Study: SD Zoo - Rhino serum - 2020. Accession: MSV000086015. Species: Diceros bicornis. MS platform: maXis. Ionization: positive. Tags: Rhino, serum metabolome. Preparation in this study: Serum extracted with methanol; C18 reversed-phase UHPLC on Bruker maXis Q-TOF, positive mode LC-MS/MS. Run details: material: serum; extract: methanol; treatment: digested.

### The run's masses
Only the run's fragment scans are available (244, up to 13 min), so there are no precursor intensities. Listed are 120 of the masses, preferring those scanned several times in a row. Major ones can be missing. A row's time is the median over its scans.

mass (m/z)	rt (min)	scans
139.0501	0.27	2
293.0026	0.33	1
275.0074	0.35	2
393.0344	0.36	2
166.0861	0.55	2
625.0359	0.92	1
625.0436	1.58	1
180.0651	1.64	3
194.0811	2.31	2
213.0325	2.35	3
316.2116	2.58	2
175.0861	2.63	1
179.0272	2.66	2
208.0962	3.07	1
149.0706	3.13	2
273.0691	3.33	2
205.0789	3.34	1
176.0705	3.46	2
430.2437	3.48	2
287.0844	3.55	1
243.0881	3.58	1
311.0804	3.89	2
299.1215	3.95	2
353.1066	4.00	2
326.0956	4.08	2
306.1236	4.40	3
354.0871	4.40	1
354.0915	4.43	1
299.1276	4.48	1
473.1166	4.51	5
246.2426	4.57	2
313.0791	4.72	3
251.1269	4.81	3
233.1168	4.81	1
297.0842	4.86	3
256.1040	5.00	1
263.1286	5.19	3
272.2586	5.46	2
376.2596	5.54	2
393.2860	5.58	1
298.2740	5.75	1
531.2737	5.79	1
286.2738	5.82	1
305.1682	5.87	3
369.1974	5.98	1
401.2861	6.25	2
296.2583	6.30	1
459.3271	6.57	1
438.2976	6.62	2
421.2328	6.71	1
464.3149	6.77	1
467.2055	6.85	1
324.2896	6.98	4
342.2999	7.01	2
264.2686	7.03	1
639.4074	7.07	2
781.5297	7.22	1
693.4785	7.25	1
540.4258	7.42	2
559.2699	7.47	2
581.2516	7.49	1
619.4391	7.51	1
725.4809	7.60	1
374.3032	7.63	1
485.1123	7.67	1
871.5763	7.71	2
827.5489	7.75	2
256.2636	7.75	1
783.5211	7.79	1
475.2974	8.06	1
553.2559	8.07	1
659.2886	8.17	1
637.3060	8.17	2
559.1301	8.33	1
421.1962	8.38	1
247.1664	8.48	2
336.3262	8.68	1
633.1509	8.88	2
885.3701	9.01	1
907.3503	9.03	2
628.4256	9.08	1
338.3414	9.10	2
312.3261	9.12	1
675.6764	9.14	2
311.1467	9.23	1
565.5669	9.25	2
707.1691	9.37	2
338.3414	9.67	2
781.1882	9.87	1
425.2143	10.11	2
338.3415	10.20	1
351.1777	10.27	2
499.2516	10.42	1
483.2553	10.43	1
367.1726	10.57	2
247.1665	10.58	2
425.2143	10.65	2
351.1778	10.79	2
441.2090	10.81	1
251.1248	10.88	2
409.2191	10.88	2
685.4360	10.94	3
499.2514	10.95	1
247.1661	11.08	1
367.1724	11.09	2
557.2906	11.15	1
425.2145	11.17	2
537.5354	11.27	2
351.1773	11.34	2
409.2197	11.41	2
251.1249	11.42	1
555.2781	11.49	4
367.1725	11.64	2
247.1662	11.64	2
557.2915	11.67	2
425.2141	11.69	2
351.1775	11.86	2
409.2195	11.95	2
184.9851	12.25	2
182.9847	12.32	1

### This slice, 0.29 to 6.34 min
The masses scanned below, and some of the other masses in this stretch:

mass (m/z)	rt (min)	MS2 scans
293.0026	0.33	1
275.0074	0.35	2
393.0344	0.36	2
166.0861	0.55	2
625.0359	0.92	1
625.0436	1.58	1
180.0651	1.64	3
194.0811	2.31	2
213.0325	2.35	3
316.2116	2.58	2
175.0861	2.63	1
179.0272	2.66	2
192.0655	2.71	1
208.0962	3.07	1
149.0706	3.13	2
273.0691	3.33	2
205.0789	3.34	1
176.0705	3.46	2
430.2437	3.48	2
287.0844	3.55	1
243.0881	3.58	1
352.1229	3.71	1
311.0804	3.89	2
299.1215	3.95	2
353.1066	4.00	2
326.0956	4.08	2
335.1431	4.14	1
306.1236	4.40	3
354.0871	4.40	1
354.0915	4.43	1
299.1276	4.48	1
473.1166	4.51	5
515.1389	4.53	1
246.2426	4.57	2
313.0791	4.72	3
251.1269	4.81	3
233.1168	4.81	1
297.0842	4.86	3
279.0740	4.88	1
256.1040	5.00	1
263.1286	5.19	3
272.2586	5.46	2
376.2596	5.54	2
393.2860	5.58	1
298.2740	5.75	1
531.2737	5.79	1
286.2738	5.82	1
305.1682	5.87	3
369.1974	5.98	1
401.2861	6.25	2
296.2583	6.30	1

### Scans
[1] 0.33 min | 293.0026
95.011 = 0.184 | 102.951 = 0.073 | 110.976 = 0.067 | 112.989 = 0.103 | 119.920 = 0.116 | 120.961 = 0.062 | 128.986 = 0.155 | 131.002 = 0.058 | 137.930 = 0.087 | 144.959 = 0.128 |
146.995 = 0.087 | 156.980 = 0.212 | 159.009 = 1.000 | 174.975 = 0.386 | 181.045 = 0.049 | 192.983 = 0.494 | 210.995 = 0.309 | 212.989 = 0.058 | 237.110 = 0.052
Likely metal adduct ion.

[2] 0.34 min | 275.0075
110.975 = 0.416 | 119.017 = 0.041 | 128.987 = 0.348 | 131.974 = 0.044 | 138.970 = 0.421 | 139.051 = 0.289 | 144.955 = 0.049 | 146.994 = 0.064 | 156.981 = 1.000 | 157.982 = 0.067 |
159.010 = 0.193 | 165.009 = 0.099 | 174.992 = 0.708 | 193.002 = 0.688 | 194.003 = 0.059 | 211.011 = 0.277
Likely metal adduct ion.

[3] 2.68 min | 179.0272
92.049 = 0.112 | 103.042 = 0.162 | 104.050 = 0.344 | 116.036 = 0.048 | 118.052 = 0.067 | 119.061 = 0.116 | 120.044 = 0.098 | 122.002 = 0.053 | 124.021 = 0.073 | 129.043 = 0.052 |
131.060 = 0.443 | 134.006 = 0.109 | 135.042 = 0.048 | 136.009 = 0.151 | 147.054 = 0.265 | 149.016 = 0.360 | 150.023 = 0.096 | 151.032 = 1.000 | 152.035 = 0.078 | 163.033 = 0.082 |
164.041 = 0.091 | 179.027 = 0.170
Best ion formula, uncertain: C8H7N2OS+.
Fragment ions: 92.049: C6H6N+ | 103.042: C7H5N+• | 104.050: C7H6N+ | 119.061: C7H7N2+ | 120.044: C7H6NO+ | 124.021: C6H6NS+ | 131.060: C8H7N2+ | 134.006: C7H4NS+ | 136.009: C6H4N2S+• | 147.054: C8H7N2O+ | 149.016: C7H5N2S+ | 151.032: C7H7N2S+ | 179.027: C8H7N2OS+ precursor

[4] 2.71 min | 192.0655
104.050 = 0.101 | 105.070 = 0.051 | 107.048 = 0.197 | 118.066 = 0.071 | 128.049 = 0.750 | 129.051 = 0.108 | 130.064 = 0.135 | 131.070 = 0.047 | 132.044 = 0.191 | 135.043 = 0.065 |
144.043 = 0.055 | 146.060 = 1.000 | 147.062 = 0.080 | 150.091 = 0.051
Likely formula C10H9NO3 ([M+H]+, ion C10H10NO3+). This scan alone may not settle the call.
Possible structures for C10H9NO3 [M+H]+ (probability): 0.20 (2-oxo-2,3-dihydro-1H-indol-3-yl)acetic acid, O=C(O)CC1C(O)=Nc2ccccc21 | 0.06 3-oxo-2,4-dihydro-1H-quinoline-2-carboxylic acid, O=C(O)C1Nc2ccccc2CC1=O | 0.03 2-oxo-1,2,3,4-tetrahydroquinoline-4-carboxylic acid, O=C(O)C1CC(O)=Nc2ccccc21 | 0.03 5-hydroxyindole-3-acetic acid, O=C(O)Cc1c[nH]c2ccc(O)cc12 | 0.68 something else
Fragment ions: 104.050: C7H6N+ | 105.070: C8H9+ | 118.066: C8H8N+ | 128.049: C9H6N+ | 132.044: C8H6NO+ | 135.043: C8H7O2+ | 146.060: C9H8NO+

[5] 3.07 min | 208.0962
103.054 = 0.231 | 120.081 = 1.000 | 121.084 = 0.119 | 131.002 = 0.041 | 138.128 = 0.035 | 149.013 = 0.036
[M+H]+ of C11H13NO3, probably N-acetylphenylalanine, CC(=O)NC(Cc1ccccc1)C(=O)O. Class: Carboxylic acids and derivatives.
Possible structures for C11H13NO3 [M+H]+ (probability): 0.90 N-acetylphenylalanine, CC(=O)NC(Cc1ccccc1)C(=O)O | 0.10 something else
Fragment ions: 103.054: C8H7+ | 120.081: C8H10N+ phenylalanine immonium

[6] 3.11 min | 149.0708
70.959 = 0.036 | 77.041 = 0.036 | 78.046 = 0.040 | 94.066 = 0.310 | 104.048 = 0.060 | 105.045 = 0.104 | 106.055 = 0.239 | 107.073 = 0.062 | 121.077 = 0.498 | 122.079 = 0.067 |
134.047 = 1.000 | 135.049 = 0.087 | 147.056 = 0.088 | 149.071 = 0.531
Best ion formula, uncertain: C8H9N2O+. This spectrum alone may not be enough to confirm it.
Possible structures for C8H8N2O [M+H]+ (probability): 0.36 5-methyl-1,3-dihydrobenzimidazol-2-one, Cc1ccc2[nH]c(=O)[nH]c2c1 | 0.07 4-methyl-1,3-dihydrobenzimidazol-2-one, Cc1cccc2[nH]c(=O)[nH]c12 | 0.57 something else
Fragment ions: 94.066: C6H8N+ | 105.045: C6H5N2+ | 121.077: C7H9N2+ | 134.047: C7H6N2O+• | 149.071: C8H9N2O+ precursor

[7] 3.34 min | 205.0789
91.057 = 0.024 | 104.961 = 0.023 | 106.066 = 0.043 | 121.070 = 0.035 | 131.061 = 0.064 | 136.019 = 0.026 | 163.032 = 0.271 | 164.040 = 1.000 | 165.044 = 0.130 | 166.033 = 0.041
Likely formula C11H12N2S ([M+H]+, ion C11H13N2S+).
Possible structures for C11H12N2S [M+H]+ (probability): 0.21 1-methyl-2-prop-2-enylsulfanylbenzimidazole, C=CCSc1nc2ccccc2n1C | 0.79 something else
Fragment ions: 106.066: C7H8N+ | 131.061: C8H7N2+ | 163.032: C8H7N2S+ | 164.040: C8H8N2S+•

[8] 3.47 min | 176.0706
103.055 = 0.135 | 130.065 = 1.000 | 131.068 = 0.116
[M+H]+ of C10H9NO2, probably Indole-3-acetic acid, O=C(O)Cc1c[nH]c2ccccc12. Class: Indoles and derivatives.
Possible structures for C10H9NO2 [M+H]+ (probability): 0.71 Indole-3-acetic acid, O=C(O)Cc1c[nH]c2ccccc12 | 0.29 something else
Fragment ions: 103.055: C8H7+ | 130.065: C9H8N+ indolylmethyl (quinolinium)

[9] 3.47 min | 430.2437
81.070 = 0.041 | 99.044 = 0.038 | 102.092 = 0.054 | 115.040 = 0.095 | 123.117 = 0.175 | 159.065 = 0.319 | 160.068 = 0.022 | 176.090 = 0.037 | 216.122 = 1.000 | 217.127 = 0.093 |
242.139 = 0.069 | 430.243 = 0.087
[M+H]+ of C21H35NO8, probably COC(=O)CCC(=O)OCCN1C(C)(C)CC(OC(=O)CCC(=O)OC)CC1(C)C. Class: Carboxylic acids and derivatives.
Possible structures for C21H35NO8 [M+H]+ (probability): 0.78 COC(=O)CCC(=O)OCCN1C(C)(C)CC(OC(=O)CCC(=O)OC)CC1(C)C | 0.22 something else
Fragment ions: 81.070: C6H9+ | 102.092: C5H12NO+ | 115.040: C5H7O3+ (piece *C(=O)CCC(=O)OC) | 123.117: C9H15+ | 159.065: C7H11O4+ (piece *CCOC(=O)CCC(=O)OC) | 216.122: C10H18NO4+ | 242.139: C12H20NO4+ | 430.243: C21H36NO8+ precursor

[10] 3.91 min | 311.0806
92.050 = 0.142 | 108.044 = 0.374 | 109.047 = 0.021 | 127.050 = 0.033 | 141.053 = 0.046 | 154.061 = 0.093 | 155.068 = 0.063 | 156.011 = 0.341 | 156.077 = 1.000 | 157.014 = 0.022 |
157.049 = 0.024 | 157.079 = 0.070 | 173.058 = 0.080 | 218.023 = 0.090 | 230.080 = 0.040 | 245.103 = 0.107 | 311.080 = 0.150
[M+H]+ of C12H14N4O4S, probably Sulfadimethoxine, COc1cc(NS(=O)(=O)c2ccc(N)cc2)nc(OC)n1. Class: Benzene and substituted derivatives.
Possible structures for C12H14N4O4S [M+H]+ (probability): 0.79 Sulfadimethoxine, COc1cc(NS(=O)(=O)c2ccc(N)cc2)nc(OC)n1 | 0.09 sulphamoprine, COc1cc(OC)nc(NS(=O)(=O)c2ccc(N)cc2)n1 | 0.05 Sulfadoxine, COc1ncnc(NS(=O)(=O)c2ccc(N)cc2)c1OC | 0.07 something else
Fragment ions: 92.050: C6H6N+ (piece *c1ccc(N)cc1) | 108.044: C6H6NO+ | 154.061: C6H8N3O2+ (piece *Nc1cc(OC)nc(OC)n1) | 156.011: C6H6NO2S+ (piece *S(=O)(=O)c1ccc(N)cc1) | 156.077: C6H10N3O2+ (piece *Nc1cc(OC)nc(OC)n1) | 218.023: C6H8N3O4S+ (piece *S(=O)(=O)Nc1cc(OC)nc(OC)n1) | 245.103: C12H13N4O2+ | 311.080: C12H15N4O4S+ precursor

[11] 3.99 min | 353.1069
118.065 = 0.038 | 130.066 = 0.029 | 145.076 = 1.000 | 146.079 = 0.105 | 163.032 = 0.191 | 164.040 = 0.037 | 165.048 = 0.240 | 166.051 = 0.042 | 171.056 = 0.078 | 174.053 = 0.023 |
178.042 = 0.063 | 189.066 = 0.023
Best ion formula, uncertain: C18H17N4O2S+.
Fragment ions: 145.076: C9H9N2+ | 163.032: C8H7N2S+ | 165.048: C8H9N2S+ | 171.056: C10H7N2O+

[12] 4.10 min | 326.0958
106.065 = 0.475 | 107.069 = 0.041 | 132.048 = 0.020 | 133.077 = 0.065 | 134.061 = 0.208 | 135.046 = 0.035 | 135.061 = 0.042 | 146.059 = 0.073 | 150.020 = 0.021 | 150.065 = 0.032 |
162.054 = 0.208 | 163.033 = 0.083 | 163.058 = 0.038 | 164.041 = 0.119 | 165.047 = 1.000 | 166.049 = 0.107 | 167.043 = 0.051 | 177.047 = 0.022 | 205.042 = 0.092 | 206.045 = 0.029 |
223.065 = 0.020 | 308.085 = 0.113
Precursor loses H2O to 308.085. Low-mass fragments fit 106.065 C7H8N+.

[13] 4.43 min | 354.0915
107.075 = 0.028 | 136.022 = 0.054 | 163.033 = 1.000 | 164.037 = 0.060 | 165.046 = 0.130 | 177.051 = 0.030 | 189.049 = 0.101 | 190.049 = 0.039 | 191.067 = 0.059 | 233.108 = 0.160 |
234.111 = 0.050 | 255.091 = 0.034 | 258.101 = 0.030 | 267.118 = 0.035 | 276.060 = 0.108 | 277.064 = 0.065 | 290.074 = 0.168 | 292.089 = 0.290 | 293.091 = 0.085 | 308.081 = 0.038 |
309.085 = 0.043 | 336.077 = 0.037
Best ion formula, uncertain: C18H16N3O3S+.
Fragment ions: 136.022: C7H6NS+ | 163.033: C8H7N2S+ | 189.049: C10H9N2S+ | 233.108: C16H13N2+ | 276.060: C16H10N3S+ | 277.064: C13H13N2O3S+ | 290.074: C17H12N3S+

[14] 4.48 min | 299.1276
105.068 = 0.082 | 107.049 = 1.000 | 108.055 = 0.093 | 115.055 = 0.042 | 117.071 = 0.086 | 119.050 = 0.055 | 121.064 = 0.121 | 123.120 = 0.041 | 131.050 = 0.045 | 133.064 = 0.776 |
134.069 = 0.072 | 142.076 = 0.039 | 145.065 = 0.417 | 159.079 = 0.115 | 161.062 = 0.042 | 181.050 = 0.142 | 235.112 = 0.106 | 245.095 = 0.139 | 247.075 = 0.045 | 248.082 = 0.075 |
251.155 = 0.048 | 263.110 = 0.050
[M+H]+ of C18H18O4, probably Enterolactone, O=C1OCC(Cc2cccc(O)c2)C1Cc1cccc(O)c1. Class: Furanoid lignans.
Possible structures for C18H18O4 [M+H]+ (probability): 0.87 Enterolactone, O=C1OCC(Cc2cccc(O)c2)C1Cc1cccc(O)c1 | 0.13 something else
Fragment ions: 107.049: C7H7O+ (piece *Cc1cccc(O)c1) | 115.055: C9H7+ | 117.071: C9H9+ | 121.064: C8H9O+ | 131.050: C9H7O+ | 133.064: C9H9O+ | 145.065: C10H9O+ | 181.050: C9H9O4+ | 235.112: C17H15O+ | 247.075: C17H11O2+

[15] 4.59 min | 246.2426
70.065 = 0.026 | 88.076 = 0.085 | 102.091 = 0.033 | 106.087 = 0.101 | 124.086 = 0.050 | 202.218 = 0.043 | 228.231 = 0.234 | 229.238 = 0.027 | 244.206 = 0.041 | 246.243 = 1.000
Composition C14H32NO2+; not identified further. This scan alone may not settle the call.

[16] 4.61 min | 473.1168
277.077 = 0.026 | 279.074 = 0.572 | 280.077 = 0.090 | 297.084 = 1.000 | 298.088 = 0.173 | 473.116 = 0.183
Likely formula C20H19F3N2O8 ([M+H]+, ion C20H20F3N2O8+).
Fragment ions: 297.084: C14H12F3N2O2+ | 473.116: C20H20F3N2O8+ precursor

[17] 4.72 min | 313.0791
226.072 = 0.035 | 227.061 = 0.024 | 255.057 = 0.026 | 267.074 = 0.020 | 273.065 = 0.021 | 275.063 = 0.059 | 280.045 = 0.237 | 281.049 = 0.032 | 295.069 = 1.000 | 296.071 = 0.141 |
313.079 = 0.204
[M+H]+ of C14H11F3N2O3, probably 5-Hydroxyflunixin, Cc1c(Nc2ncc(O)cc2C(=O)O)cccc1C(F)(F)F. Class: Benzene and substituted derivatives.
Possible structures for C14H11F3N2O3 [M+H]+ (probability): 0.90 5-Hydroxyflunixin, Cc1c(Nc2ncc(O)cc2C(=O)O)cccc1C(F)(F)F | 0.10 something else
Fragment ions: 280.045: C13H7F3N2O2+• | 295.069: C14H10F3N2O2+ | 313.079: C14H12F3N2O3+ precursor

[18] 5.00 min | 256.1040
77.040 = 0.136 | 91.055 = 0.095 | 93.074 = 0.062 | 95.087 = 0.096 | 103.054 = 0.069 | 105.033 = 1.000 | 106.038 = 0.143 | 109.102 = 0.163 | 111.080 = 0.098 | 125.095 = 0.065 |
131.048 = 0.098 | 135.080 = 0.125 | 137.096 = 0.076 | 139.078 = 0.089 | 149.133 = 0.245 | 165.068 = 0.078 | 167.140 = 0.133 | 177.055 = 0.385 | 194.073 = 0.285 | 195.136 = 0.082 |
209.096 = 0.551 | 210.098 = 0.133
[M+H]+ of C16H14O3; best candidate, uncertain: Ketoprofen, CC(C(=O)O)c1cccc(C(=O)c2ccccc2)c1. What was isolated is the M+1 isotope of that ion.

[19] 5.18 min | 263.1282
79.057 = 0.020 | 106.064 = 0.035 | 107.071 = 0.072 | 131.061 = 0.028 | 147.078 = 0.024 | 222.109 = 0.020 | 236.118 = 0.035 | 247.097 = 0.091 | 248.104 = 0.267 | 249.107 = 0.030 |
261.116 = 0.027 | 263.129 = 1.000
Best ion formula, uncertain: C15H19O4+. This scan alone may not settle the call.
Fragment ions: 107.071: C4H11O3+ | 247.097: C14H15O4+ | 248.104: C14H16O4+• | 263.129: C15H19O4+ precursor

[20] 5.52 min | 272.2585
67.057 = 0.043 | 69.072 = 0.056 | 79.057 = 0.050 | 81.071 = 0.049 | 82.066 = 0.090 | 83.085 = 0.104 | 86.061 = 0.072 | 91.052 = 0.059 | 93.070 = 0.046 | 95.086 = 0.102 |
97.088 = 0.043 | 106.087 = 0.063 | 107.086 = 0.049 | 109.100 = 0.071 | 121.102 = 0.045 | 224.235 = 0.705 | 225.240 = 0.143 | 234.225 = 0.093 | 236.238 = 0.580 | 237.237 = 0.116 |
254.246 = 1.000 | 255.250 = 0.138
Composition C16H34NO2+; not identified further. This scan alone may not settle the call.

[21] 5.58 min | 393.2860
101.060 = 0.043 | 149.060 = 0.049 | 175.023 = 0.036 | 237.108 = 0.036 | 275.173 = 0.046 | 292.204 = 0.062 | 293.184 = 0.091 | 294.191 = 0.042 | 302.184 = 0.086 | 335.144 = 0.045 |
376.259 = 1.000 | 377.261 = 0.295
[M+NH4]+ of C21H33N3O3; best candidate, uncertain: CC(C)(C)C(=O)Nc1cc(NC(=O)C(C)(C)C)cc(NC(=O)C(C)(C)C)c1. Class: Benzene and substituted derivatives.
Possible structures for C21H33N3O3 [M+NH4]+ (probability): 0.65 CC(C)(C)C(=O)Nc1cc(NC(=O)C(C)(C)C)cc(NC(=O)C(C)(C)C)c1 | 0.05 N-[3,5-bis(2-methylbutanoylamino)phenyl]-2-methylbutanamide, CCC(C)C(=O)Nc1cc(NC(=O)C(C)CC)cc(NC(=O)C(C)CC)c1 | 0.30 something else
Fragment ions: 101.060: C5H9O2+ | 149.060: C9H9O2+ | 376.259: C21H34N3O3+

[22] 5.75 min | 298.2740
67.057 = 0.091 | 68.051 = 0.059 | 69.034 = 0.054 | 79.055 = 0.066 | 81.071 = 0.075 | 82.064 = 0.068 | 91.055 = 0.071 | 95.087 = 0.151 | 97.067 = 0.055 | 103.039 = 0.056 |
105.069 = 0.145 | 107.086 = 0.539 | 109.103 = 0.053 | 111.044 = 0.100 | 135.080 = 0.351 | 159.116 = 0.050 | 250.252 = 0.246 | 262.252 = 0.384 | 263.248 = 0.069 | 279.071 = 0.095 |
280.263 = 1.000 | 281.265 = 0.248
A weak lead: SPB 18:2;O2, C18H35NO2, [M+H]+.
Fragment ions: 69.034: C4H5O+ | 79.055: C6H7+ | 81.071: C6H9+ | 82.064: C5H8N+ | 95.087: C7H11+ | 105.069: C8H9+ | 107.086: C8H11+ | 111.044: C6H7O2+ | 135.080: C9H11O+ | 159.116: C12H15+ | 280.263: C18H34NO+

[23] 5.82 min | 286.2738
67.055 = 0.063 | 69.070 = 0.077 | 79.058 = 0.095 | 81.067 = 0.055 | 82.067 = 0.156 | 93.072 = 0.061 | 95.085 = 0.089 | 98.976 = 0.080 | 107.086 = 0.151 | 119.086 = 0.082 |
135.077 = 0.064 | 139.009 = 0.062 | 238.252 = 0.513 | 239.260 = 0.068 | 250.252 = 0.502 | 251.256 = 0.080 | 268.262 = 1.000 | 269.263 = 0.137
Composition C17H36NO2+; not identified further. This scan alone may not settle the call.

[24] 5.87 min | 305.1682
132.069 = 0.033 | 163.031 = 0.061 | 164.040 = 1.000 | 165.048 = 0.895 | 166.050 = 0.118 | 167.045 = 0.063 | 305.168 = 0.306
Tentative formulas, best first: C17H25N2OS+, score 0.35.

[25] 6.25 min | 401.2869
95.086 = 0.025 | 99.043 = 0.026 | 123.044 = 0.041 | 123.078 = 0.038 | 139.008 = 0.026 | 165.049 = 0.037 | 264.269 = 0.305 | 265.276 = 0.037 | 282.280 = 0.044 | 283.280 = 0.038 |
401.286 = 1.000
Low-mass fragments fit 123.044 C7H7O2+, 95.086 C7H11+.

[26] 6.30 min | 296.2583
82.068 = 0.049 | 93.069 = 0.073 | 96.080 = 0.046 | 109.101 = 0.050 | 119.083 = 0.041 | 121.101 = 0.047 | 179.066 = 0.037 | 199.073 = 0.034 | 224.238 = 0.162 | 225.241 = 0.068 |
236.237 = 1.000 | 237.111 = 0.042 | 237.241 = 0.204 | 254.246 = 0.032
Probably Cer 18:1;O2, C18H35NO3, as [M+H-H2O]+.
Fragment ions: 96.080: C6H10N+ | 109.101: C8H13+ | 121.101: C9H13+ | 224.238: C15H30N+ | 236.237: C16H30N+

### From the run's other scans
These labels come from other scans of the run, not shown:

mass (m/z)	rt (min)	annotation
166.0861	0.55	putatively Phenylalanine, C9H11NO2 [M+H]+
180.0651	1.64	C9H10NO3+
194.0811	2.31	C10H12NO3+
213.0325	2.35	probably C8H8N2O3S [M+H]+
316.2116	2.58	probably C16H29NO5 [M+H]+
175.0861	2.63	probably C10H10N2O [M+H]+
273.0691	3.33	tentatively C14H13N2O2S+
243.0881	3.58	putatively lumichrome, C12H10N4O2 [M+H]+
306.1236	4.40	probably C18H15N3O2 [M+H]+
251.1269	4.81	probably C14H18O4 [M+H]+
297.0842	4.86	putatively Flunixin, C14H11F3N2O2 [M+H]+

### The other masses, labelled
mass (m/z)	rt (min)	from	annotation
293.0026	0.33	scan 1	probably a metal adduct ion
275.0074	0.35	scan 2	probably a metal adduct ion
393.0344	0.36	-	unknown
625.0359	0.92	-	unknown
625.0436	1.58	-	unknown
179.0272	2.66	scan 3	tentatively C8H7N2OS+
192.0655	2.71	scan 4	probably C10H9NO3 [M+H]+
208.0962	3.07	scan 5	likely N-acetylphenylalanine, C11H13NO3 [M+H]+
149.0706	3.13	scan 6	tentatively C8H9N2O+
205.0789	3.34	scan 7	probably C11H12N2S [M+H]+
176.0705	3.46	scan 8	likely Indole-3-acetic acid, C10H9NO2 [M+H]+
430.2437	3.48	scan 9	likely COC(=O)CCC(=O)OCCN1C(C)(C)CC(OC(=O)CCC(=O)OC)CC1(C)C, C21H35NO8 [M+H]+, usually a lab contaminant
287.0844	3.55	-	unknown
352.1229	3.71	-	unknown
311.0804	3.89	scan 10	likely Sulfadimethoxine, C12H14N4O4S [M+H]+, often an added standard
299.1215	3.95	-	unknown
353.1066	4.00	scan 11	tentatively C18H17N4O2S+
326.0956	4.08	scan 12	unknown
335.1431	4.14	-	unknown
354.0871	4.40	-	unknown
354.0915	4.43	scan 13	tentatively C18H16N3O3S+
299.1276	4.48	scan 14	likely Enterolactone, C18H18O4 [M+H]+
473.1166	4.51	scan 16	probably C20H19F3N2O8 [M+H]+
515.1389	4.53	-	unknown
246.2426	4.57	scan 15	probably C14H32NO2+
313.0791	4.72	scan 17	likely 5-Hydroxyflunixin, C14H11F3N2O3 [M+H]+
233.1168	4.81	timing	probably [M+H-H2O]+ of the molecule that gives 251.1269 (C14H18O4)
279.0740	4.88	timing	probably [M+H-H2O]+ of the molecule that gives 297.0842 (putatively Flunixin)
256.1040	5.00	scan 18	perhaps an isotope peak of C16H15O3+
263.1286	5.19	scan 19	tentatively C15H19O4+
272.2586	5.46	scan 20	probably C16H34NO2+
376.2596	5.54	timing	probably [M+H]+ of the molecule that gives 393.2860 (C21H33N3O3), usually a lab contaminant
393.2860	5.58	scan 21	tentatively CC(C)(C)C(=O)Nc1cc(NC(=O)C(C)(C)C)cc(NC(=O)C(C)(C)C)c1, C21H33N3O3 [M+NH4]+, usually a lab contaminant
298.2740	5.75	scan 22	tentatively SPB 18:2;O2, C18H35NO2 [M+H]+
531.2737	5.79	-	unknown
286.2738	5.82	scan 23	probably C17H36NO2+
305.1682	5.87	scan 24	unknown
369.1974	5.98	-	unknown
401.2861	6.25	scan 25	unknown
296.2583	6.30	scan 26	likely Cer 18:1;O2, C18H35NO3 [M+H-H2O]+

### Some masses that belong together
- At 4.81 min, 2 masses probably come from one molecule, C14H18O4: 251.1269 [M+H]+ and 233.1168 [M+H-H2O]+.
- At 4.86 min, 2 masses probably come from one molecule, putatively Flunixin (C14H11F3N2O2): 297.0842 [M+H]+ and 279.0740 [M+H-H2O]+.
- At 5.58 min, 2 masses probably come from one molecule, tentatively CC(C)(C)C(=O)Nc1cc(NC(=O)C(C)(C)C)cc(NC(=O)C(C)(C)C)c1 (C21H33N3O3), usually a lab contaminant: 393.2860 [M+NH4]+ and 376.2596 [M+H]+.